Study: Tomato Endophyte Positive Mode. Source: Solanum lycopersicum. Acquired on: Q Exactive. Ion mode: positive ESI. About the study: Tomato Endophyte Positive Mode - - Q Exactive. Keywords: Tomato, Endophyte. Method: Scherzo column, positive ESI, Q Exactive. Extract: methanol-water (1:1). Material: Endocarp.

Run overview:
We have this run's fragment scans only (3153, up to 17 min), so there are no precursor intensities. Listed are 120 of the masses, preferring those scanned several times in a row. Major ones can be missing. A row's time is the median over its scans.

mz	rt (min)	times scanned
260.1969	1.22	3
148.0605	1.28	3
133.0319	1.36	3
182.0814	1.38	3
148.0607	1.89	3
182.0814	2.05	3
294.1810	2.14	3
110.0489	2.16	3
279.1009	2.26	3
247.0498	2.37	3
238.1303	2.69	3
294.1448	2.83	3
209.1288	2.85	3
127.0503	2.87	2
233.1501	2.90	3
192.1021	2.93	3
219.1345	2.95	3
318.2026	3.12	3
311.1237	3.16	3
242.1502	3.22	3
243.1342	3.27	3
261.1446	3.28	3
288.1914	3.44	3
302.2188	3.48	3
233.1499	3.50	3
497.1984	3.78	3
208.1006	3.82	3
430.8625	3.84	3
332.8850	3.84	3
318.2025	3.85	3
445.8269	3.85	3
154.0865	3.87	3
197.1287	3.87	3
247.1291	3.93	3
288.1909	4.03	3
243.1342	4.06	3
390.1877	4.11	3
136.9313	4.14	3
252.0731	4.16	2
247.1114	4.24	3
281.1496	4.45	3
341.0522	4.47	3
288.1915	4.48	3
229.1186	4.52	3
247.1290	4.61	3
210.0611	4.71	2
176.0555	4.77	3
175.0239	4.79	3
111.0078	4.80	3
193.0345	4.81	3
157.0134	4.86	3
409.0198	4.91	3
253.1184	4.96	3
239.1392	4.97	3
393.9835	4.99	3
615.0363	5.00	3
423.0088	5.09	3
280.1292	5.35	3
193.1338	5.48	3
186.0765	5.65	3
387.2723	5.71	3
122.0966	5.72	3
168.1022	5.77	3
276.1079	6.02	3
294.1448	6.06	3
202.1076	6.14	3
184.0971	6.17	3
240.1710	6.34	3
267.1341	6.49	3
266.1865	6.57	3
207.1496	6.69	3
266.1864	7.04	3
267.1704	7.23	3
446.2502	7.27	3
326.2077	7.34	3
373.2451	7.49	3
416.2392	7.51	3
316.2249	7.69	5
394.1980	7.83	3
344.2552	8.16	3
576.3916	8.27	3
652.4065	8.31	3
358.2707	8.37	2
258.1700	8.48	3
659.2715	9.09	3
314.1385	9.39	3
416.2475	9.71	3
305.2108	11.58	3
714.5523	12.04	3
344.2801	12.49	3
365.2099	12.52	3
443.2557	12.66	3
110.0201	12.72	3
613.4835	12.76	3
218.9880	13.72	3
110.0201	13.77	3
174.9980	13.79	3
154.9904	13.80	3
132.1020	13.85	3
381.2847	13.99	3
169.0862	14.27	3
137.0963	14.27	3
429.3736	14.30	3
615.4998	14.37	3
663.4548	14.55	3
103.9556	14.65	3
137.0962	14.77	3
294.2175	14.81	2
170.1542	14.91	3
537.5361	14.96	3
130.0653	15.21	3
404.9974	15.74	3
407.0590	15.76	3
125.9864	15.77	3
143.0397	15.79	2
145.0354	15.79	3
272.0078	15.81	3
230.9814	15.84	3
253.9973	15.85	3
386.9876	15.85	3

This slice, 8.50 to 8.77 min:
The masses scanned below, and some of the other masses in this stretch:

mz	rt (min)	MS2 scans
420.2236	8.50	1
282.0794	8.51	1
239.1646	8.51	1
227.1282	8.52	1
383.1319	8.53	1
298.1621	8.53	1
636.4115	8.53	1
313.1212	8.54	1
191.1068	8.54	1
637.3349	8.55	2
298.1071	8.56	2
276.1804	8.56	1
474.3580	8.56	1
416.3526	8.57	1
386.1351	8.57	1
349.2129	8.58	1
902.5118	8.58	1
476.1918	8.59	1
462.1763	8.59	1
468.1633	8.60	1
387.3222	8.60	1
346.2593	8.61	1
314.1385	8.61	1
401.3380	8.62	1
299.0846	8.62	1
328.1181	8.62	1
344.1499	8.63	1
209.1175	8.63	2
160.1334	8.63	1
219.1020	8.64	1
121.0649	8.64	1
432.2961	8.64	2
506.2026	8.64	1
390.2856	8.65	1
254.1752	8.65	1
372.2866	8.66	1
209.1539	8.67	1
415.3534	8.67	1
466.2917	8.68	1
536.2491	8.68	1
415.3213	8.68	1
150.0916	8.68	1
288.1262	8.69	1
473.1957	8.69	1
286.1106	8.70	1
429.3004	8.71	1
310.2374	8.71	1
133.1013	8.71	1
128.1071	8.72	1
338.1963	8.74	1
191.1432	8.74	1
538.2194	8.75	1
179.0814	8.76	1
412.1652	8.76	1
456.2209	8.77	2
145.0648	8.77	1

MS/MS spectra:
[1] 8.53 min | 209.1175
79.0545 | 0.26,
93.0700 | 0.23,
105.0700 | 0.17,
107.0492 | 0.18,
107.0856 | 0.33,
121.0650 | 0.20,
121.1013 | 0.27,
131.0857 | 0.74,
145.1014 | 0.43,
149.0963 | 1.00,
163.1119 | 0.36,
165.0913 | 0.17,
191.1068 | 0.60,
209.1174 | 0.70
Ion formula C12H17O3+; adduct and structure open.
Peak formulas, by exact mass: m/z 79.0545 C6H7+; m/z 93.0700 C7H9+; m/z 105.0700 C8H9+; m/z 107.0492 C7H7O+; m/z 107.0856 C8H11+; m/z 121.0650 C8H9O+; m/z 121.1013 C9H13+; m/z 131.0857 C10H11+; m/z 145.1014 C11H13+; m/z 149.0963 C10H13O+; m/z 163.1119 C11H15O+; m/z 165.0913 C10H13O2+; m/z 191.1068 C12H15O2+; m/z 209.1174 C12H17O3+ (precursor)

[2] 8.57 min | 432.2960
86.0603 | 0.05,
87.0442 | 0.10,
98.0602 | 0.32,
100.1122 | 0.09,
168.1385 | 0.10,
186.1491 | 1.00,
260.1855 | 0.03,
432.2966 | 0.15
Ion formula probably C22H42NO7+.
Peak formulas, by exact mass: m/z 86.0603 C4H8NO+; m/z 87.0442 C4H7O2+; m/z 98.0602 C5H8NO+; m/z 100.1122 C6H14N+; m/z 168.1385 C10H18NO+; m/z 186.1491 C10H20NO2+; m/z 432.2966 C22H42NO7+ (precursor)

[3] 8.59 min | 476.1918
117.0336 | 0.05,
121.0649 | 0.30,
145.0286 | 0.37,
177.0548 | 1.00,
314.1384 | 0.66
Ion C24H30NO9+, likely [M+H]+ of C24H29NO9; structure open. Class: Organooxygen compounds.
Ranked candidates for C24H29NO9 [M+H]+: COc1cc(C=CC(=O)NCCc2ccc(O)cc2)ccc1OC1OC(CO)C(O)C(O)C1O 47%; N-feruloyl tyramine-4-O-glucoside, COc1cc(C=CC(=O)NCCc2ccc(OC3OC(CO)C(O)C(O)C3O)cc2)ccc1O 30%; something else 23%
Peak formulas, by exact mass: m/z 117.0336 C8H5O+; m/z 121.0649 C8H9O+; m/z 145.0286 C9H5O2+; m/z 177.0548 C10H9O3+; m/z 314.1384 C18H20NO4+

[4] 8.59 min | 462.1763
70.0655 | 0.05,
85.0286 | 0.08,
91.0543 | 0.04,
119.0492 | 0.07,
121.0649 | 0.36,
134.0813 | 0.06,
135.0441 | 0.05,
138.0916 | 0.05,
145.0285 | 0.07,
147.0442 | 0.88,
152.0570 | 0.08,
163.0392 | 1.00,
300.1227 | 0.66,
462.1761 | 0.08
Ion C23H28NO9+, likely [M+H]+ of C23H27NO9; structure open.
Ranked candidates for C23H27NO9 [M+H]+: O=C(C=Cc1ccc(O)c(O)c1)NCCc1ccc(OC2OC(CO)C(O)C(O)C2O)cc1 (in silico) 9%; O=C(C=Cc1ccc(O)c(OC2OC(CO)C(O)C(O)C2O)c1)NCCc1ccc(O)cc1 (in silico) 8%; something else 83%
Peak formulas, by exact mass: m/z 70.0655 C4H8N+; m/z 85.0286 C4H5O2+; m/z 91.0543 C7H7+; m/z 119.0492 C8H7O+; m/z 121.0649 C8H9O+; m/z 134.0813 C5H12NO3+; m/z 135.0441 C8H7O2+; m/z 138.0916 C8H12NO+; m/z 145.0285 C9H5O2+; m/z 147.0442 C9H7O2+; m/z 163.0392 C9H7O3+; m/z 300.1227 C17H18NO4+; m/z 462.1761 C23H28NO9+ (precursor)

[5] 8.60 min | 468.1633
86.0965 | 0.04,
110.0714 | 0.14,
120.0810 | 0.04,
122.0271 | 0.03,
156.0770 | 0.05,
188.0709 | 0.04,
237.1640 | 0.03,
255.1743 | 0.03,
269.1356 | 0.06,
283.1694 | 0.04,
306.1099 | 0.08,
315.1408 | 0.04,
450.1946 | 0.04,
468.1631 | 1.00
Precursor loses C6H10O5 to 306.1099. Fragments with one fitting formula: 156.0770 C6H10N3O2+, 120.0810 C8H10N+, 110.0714 C5H8N3+, 86.0965 C5H12N+.

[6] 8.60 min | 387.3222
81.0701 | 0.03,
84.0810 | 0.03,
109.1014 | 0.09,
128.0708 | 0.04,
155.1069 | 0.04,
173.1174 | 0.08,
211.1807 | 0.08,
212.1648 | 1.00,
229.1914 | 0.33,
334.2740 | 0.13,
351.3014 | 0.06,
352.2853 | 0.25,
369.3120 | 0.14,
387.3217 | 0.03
Ion C21H43N2O4+, likely [M+H]+ of C21H42N2O4; structure open.
Peak formulas, by exact mass: m/z 109.1014 C8H13+; m/z 173.1174 C9H17O3+; m/z 211.1807 C12H23N2O+; m/z 212.1648 C12H22NO2+; m/z 229.1914 C12H25N2O2+; m/z 334.2740 C21H36NO2+; m/z 351.3014 C21H39N2O2+; m/z 352.2853 C21H38NO3+; m/z 369.3120 C21H41N2O3+; m/z 387.3217 C21H43N2O4+ (precursor)

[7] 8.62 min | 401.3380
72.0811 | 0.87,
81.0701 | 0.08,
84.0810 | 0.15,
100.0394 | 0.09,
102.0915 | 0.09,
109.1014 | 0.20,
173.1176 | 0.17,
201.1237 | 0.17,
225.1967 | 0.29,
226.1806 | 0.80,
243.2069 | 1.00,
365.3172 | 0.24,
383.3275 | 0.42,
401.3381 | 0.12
Ion formula probably C22H45N2O4+.
Peak formulas, by exact mass: m/z 72.0811 C4H10N+; m/z 81.0701 C6H9+; m/z 84.0810 C5H10N+; m/z 100.0394 C4H6NO2+; m/z 102.0915 C5H12NO+; m/z 109.1014 C8H13+; m/z 173.1176 C9H17O3+; m/z 201.1237 C9H17N2O3+; m/z 225.1967 C13H25N2O+; m/z 226.1806 C13H24NO2+; m/z 243.2069 C13H27N2O2+; m/z 365.3172 C22H41N2O2+; m/z 383.3275 C22H43N2O3+; m/z 401.3381 C22H45N2O4+ (precursor)

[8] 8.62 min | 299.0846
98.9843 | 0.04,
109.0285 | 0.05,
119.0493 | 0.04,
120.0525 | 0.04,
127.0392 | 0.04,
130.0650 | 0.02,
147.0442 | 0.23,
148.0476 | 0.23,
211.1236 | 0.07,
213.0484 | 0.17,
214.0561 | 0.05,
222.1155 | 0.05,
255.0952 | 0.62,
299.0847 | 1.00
Ion formula probably C16H15N2O2S+. This scan alone may not settle the call.
Peak formulas, by exact mass: m/z 109.0285 C6H5O2+; m/z 119.0493 C8H7O+; m/z 147.0442 C9H7O2+; m/z 211.1236 C14H15N2+; m/z 213.0484 C12H9N2S+; m/z 255.0952 C15H15N2S+; m/z 299.0847 C16H15N2O2S+ (precursor)

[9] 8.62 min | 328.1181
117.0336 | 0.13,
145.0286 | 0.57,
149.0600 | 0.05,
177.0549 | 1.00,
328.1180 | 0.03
Ion formula C18H18NO5+; adduct and structure open.
Peak formulas, by exact mass: m/z 117.0336 C8H5O+; m/z 145.0286 C9H5O2+; m/z 149.0600 C9H9O2+; m/z 177.0549 C10H9O3+; m/z 328.1180 C18H18NO5+ (precursor)

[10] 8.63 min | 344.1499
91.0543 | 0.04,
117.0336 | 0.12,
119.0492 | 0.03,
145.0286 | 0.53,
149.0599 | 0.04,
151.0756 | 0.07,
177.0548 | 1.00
Neutral formula C19H21NO5 ([M+H]+); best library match n-feruloyl-3-methoxytyramine, SMILES COc1cc(C=CC(O)=NCCc2ccc(O)c(OC)c2)ccc1O. No standard was run, so an isomer is possible.
Peak formulas, by exact mass: m/z 117.0336 C8H5O+; m/z 119.0492 C8H7O+; m/z 145.0286 C9H5O2+; m/z 149.0599 C9H9O2+; m/z 151.0756 C9H11O2+; m/z 177.0548 C10H9O3+

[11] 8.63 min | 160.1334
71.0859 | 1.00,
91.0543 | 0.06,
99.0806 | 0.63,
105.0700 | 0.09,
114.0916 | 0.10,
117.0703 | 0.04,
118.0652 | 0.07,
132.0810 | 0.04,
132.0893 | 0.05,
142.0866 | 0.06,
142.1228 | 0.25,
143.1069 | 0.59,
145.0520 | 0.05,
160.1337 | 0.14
Ion formula C8H18NO2+; adduct and structure open.
Peak formulas, by exact mass: m/z 71.0859 C5H11+; m/z 99.0806 C6H11O+; m/z 114.0916 C6H12NO+; m/z 142.1228 C8H16NO+; m/z 143.1069 C8H15O2+; m/z 160.1337 C8H18NO2+ (precursor)

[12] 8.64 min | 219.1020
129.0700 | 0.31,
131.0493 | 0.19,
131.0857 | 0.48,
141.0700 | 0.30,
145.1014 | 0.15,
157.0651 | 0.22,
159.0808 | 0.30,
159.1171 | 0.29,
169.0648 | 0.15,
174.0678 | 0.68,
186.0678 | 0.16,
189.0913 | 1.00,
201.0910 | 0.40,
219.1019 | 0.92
Ion formula C13H15O3+; adduct and structure open.
Peak formulas, by exact mass: m/z 129.0700 C10H9+; m/z 131.0493 C9H7O+; m/z 131.0857 C10H11+; m/z 141.0700 C11H9+; m/z 145.1014 C11H13+; m/z 157.0651 C11H9O+; m/z 159.0808 C11H11O+; m/z 169.0648 C12H9O+; m/z 174.0678 C11H10O2+•; m/z 186.0678 C12H10O2+•; m/z 189.0913 C12H13O2+; m/z 201.0910 C13H13O2+; m/z 219.1019 C13H15O3+ (precursor)

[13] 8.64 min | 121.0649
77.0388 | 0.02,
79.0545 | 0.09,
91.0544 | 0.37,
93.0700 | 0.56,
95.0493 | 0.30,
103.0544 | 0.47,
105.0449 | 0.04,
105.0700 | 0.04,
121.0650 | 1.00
Ion formula C8H9O+; adduct and structure open. Class: Benzene and substituted derivatives.
Peak formulas, by exact mass: m/z 79.0545 C6H7+; m/z 91.0544 C7H7+; m/z 93.0700 C7H9+; m/z 95.0493 C6H7O+; m/z 103.0544 C8H7+; m/z 121.0650 C8H9O+ (precursor)

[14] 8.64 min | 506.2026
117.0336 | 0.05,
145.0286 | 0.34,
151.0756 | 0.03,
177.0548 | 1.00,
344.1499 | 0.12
Ion C25H32NO10+, likely [M+H]+ of C25H31NO10; structure open. Class: Organooxygen compounds.
Ranked candidates for C25H31NO10 [M+H]+: Cimicifugamide, COc1cc(CCNC(=O)C=Cc2ccc(OC3OC(CO)C(O)C(O)C3O)c(OC)c2)ccc1O 28%; COc1cc(C=CC(=O)NCCc2ccc(OC3OC(CO)C(O)C(O)C3O)c(OC)c2)ccc1O (in silico) 13%; something else 59%
Peak formulas, by exact mass: m/z 117.0336 C8H5O+; m/z 145.0286 C9H5O2+; m/z 177.0548 C10H9O3+; m/z 344.1499 C19H22NO5+

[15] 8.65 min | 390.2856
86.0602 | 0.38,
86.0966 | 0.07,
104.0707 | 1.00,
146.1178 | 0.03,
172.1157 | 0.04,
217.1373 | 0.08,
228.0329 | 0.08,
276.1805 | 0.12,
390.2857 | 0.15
Tentative formulas, best first: C20H40NO6+, score 0.78. Assuming C20H40NO6+: fragment formulas: 276.1805 C13H26NO5+, 104.0707 C4H10NO2+, 86.0966 C5H12N+, 86.0602 C4H8NO+.

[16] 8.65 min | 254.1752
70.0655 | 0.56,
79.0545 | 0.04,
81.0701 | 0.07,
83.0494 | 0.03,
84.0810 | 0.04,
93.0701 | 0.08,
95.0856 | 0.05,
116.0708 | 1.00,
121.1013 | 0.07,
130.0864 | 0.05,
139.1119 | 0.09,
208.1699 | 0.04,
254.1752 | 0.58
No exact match. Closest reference: 3-hydroxylauroyl proline, CCCCCCCCCC(O)CC(=O)N1CCCC1C(=O)O ([M+H-H2O]+ 296.2220), shifted by -42.0470 (-C3H6). Ion formula C14H24NO3+. The link is tentative.
Peak formulas, by exact mass: m/z 70.0655 C4H8N+; m/z 79.0545 C6H7+; m/z 81.0701 C6H9+; m/z 93.0701 C7H9+; m/z 95.0856 C7H11+; m/z 116.0708 C5H10NO2+; m/z 121.1013 C9H13+; m/z 139.1119 C9H15O+; m/z 208.1699 C13H22NO+; m/z 254.1752 C14H24NO3+ (precursor)

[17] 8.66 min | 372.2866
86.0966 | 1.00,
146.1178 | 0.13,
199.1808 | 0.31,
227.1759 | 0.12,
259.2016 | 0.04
Ion C19H38N3O4+, likely [M+H]+ of C19H37N3O4; structure open.
Peak formulas, by exact mass: m/z 86.0966 C5H12N+; m/z 146.1178 C7H16NO2+; m/z 199.1808 C11H23N2O+; m/z 227.1759 C12H23N2O2+; m/z 259.2016 C13H27N2O3+

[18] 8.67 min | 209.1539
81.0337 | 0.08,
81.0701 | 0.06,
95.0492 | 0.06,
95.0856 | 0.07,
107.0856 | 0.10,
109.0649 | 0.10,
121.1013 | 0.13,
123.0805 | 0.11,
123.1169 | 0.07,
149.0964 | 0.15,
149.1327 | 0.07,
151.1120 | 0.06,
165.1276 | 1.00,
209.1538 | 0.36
Ion formula C13H21O2+; adduct and structure open.
Peak formulas, by exact mass: m/z 81.0337 C5H5O+; m/z 81.0701 C6H9+; m/z 95.0492 C6H7O+; m/z 95.0856 C7H11+; m/z 107.0856 C8H11+; m/z 109.0649 C7H9O+; m/z 121.1013 C9H13+; m/z 123.0805 C8H11O+; m/z 123.1169 C9H15+; m/z 149.0964 C10H13O+; m/z 149.1327 C11H17+; m/z 151.1120 C10H15O+; m/z 165.1276 C11H17O+; m/z 209.1538 C13H21O2+ (precursor)

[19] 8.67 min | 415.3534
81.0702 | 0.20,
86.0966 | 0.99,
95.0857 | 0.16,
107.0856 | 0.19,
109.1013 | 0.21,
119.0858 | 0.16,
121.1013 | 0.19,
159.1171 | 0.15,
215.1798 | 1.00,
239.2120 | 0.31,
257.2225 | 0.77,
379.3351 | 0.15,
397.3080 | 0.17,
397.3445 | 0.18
Ion formula probably C23H47N2O4+.
Peak formulas, by exact mass: m/z 81.0702 C6H9+; m/z 86.0966 C5H12N+; m/z 95.0857 C7H11+; m/z 107.0856 C8H11+; m/z 109.1013 C8H13+; m/z 119.0858 C9H11+; m/z 121.1013 C9H13+; m/z 159.1171 C12H15+; m/z 215.1798 C16H23+; m/z 239.2120 C14H27N2O+; m/z 257.2225 C14H29N2O2+; m/z 397.3445 C23H45N2O3+

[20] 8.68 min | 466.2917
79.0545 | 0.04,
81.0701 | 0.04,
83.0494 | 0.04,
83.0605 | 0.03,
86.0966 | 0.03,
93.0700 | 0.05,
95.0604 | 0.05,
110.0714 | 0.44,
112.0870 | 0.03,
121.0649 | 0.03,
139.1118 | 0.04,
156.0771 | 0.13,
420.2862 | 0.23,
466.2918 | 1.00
Ion formula probably C24H40N3O6+.
Peak formulas, by exact mass: m/z 79.0545 C6H7+; m/z 81.0701 C6H9+; m/z 83.0494 C5H7O+; m/z 83.0605 C4H7N2+; m/z 86.0966 C5H12N+; m/z 93.0700 C7H9+; m/z 95.0604 C5H7N2+; m/z 110.0714 C5H8N3+; m/z 112.0870 C5H10N3+; m/z 121.0649 C8H9O+; m/z 139.1118 C9H15O+; m/z 156.0771 C6H10N3O2+; m/z 420.2862 C23H38N3O4+; m/z 466.2918 C24H40N3O6+ (precursor)

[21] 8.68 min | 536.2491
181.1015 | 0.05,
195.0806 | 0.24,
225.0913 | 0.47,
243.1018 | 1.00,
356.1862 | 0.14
Ion C27H38NO10+, likely [M+H]+ of C27H37NO10; structure open.
Peak formulas, by exact mass: m/z 181.1015 C14H13+; m/z 195.0806 C14H11O+; m/z 225.0913 C15H13O2+; m/z 243.1018 C15H15O3+; m/z 356.1862 C21H26NO4+

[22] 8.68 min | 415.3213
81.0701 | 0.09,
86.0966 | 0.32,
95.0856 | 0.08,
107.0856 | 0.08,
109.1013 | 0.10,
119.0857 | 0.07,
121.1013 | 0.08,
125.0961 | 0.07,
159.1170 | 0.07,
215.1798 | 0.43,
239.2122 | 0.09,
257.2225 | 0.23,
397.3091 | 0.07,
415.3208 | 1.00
Fragments with one fitting formula: 159.1170 C12H15+, 121.1013 C9H13+, 119.0857 C9H11+, 109.1013 C8H13+, 107.0856 C8H11+, 95.0856 C7H11+, 86.0966 C5H12N+, 81.0701 C6H9+.

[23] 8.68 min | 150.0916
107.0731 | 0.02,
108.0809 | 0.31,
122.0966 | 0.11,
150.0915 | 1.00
Ion formula C9H12NO+; adduct and structure open.
Peak formulas, by exact mass: m/z 108.0809 C7H10N+; m/z 122.0966 C8H12N+; m/z 150.0915 C9H12NO+ (precursor)

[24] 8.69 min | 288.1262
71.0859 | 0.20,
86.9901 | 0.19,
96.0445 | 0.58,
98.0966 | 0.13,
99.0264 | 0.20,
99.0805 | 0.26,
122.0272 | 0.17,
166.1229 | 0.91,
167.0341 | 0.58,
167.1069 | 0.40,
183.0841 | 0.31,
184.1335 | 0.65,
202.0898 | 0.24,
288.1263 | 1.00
Ion formula C13H22NO4S+; adduct and structure open. Class: Carboxylic acids and derivatives.
Peak formulas, by exact mass: m/z 71.0859 C5H11+; m/z 86.9901 C3H3OS+; m/z 96.0445 C5H6NO+; m/z 98.0966 C6H12N+; m/z 99.0264 C5H7S+; m/z 99.0805 C6H11O+; m/z 122.0272 C3H8NO2S+; m/z 166.1229 C10H16NO+; m/z 167.0341 C8H7O4+; m/z 167.1069 C10H15O2+; m/z 183.0841 C10H15OS+; m/z 184.1335 C10H18NO2+; m/z 202.0898 C9H16NO2S+; m/z 288.1263 C13H22NO4S+ (precursor)

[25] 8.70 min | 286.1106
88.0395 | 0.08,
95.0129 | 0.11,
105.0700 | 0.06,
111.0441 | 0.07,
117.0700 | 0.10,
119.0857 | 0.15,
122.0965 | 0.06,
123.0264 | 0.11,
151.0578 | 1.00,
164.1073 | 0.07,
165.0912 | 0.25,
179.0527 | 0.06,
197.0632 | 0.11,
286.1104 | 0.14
Ion formula probably C13H20NO4S+.
Peak formulas, by exact mass: m/z 88.0395 C3H6NO2+; m/z 95.0129 C5H3O2+; m/z 105.0700 C8H9+; m/z 111.0441 C6H7O2+; m/z 117.0700 C9H9+; m/z 119.0857 C9H11+; m/z 122.0965 C8H12N+; m/z 123.0264 C7H7S+; m/z 151.0578 C9H11S+; m/z 164.1073 C10H14NO+; m/z 165.0912 C10H13O2+; m/z 179.0527 C10H11OS+; m/z 197.0632 C10H13O2S+; m/z 286.1104 C13H20NO4S+ (precursor)

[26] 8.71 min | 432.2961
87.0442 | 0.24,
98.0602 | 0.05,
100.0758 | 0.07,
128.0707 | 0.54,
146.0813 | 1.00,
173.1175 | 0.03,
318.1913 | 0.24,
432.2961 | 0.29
Ion formula probably C22H42NO7+.
Peak formulas, by exact mass: m/z 87.0442 C4H7O2+; m/z 98.0602 C5H8NO+; m/z 100.0758 C5H10NO+; m/z 128.0707 C6H10NO2+; m/z 146.0813 C6H12NO3+; m/z 318.1913 C15H28NO6+; m/z 432.2961 C22H42NO7+ (precursor)

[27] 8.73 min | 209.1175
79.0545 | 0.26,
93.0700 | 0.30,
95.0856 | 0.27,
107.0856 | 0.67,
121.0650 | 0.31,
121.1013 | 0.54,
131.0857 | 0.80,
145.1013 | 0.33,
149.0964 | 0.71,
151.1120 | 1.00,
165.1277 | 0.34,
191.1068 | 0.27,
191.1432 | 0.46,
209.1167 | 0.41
Ion formula C12H17O3+; adduct and structure open.
Peak formulas, by exact mass: m/z 79.0545 C6H7+; m/z 93.0700 C7H9+; m/z 95.0856 C7H11+; m/z 107.0856 C8H11+; m/z 121.0650 C8H9O+; m/z 121.1013 C9H13+; m/z 131.0857 C10H11+; m/z 145.1013 C11H13+; m/z 149.0964 C10H13O+; m/z 151.1120 C10H15O+; m/z 165.1277 C11H17O+; m/z 191.1068 C12H15O2+; m/z 209.1167 C12H17O3+ (precursor)

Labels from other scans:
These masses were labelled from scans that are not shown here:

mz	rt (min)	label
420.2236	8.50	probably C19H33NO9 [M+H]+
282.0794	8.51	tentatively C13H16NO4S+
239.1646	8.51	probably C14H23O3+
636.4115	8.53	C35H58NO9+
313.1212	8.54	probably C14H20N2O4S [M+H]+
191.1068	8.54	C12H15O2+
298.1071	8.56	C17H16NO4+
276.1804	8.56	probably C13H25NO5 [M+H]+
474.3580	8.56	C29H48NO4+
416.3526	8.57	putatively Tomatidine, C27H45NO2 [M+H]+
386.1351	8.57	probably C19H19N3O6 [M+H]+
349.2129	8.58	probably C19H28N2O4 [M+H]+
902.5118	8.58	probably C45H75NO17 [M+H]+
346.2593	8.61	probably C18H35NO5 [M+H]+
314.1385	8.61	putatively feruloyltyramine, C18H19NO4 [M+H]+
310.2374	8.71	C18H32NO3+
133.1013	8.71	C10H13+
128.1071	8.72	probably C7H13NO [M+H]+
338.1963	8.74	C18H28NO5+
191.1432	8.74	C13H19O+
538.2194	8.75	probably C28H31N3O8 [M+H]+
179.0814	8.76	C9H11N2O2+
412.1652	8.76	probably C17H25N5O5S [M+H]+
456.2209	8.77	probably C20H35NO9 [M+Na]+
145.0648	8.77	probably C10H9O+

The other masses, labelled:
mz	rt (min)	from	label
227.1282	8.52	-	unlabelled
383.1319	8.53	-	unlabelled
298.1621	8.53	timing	probably [M+Na]+ of the molecule that gives 276.1804 (C13H25NO5)
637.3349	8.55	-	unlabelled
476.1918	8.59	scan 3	probably C24H29NO9 [M+H]+
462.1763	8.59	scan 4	probably C23H27NO9 [M+H]+
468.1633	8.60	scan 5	unlabelled
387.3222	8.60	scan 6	probably C21H42N2O4 [M+H]+
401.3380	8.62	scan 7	tentatively C22H45N2O4+
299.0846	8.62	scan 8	tentatively C16H15N2O2S+
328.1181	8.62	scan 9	C18H18NO5+
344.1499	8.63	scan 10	putatively n-feruloyl-3-methoxytyramine, C19H21NO5 [M+H]+
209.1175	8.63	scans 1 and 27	C12H17O3+
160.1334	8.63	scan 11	C8H18NO2+
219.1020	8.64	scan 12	C13H15O3+
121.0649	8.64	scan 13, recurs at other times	C8H9O+ (perhaps background, or a peak's tail)
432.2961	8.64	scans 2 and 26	tentatively C22H42NO7+
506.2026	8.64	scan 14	probably C25H31NO10 [M+H]+
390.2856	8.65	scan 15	unlabelled
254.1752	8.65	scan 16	C14H24NO3+
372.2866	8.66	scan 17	probably C19H37N3O4 [M+H]+
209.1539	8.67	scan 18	C13H21O2+
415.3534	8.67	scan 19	tentatively C23H47N2O4+
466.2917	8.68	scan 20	tentatively C24H40N3O6+
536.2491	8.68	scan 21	probably C27H37NO10 [M+H]+
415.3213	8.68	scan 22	unlabelled
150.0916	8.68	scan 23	C9H12NO+
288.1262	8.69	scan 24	C13H22NO4S+
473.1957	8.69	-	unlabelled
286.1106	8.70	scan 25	tentatively C13H20NO4S+
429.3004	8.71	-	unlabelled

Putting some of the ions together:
- At 8.56 min, 2 masses probably come from one molecule, C13H25NO5: 276.1804 [M+H]+ and 298.1621 [M+Na]+.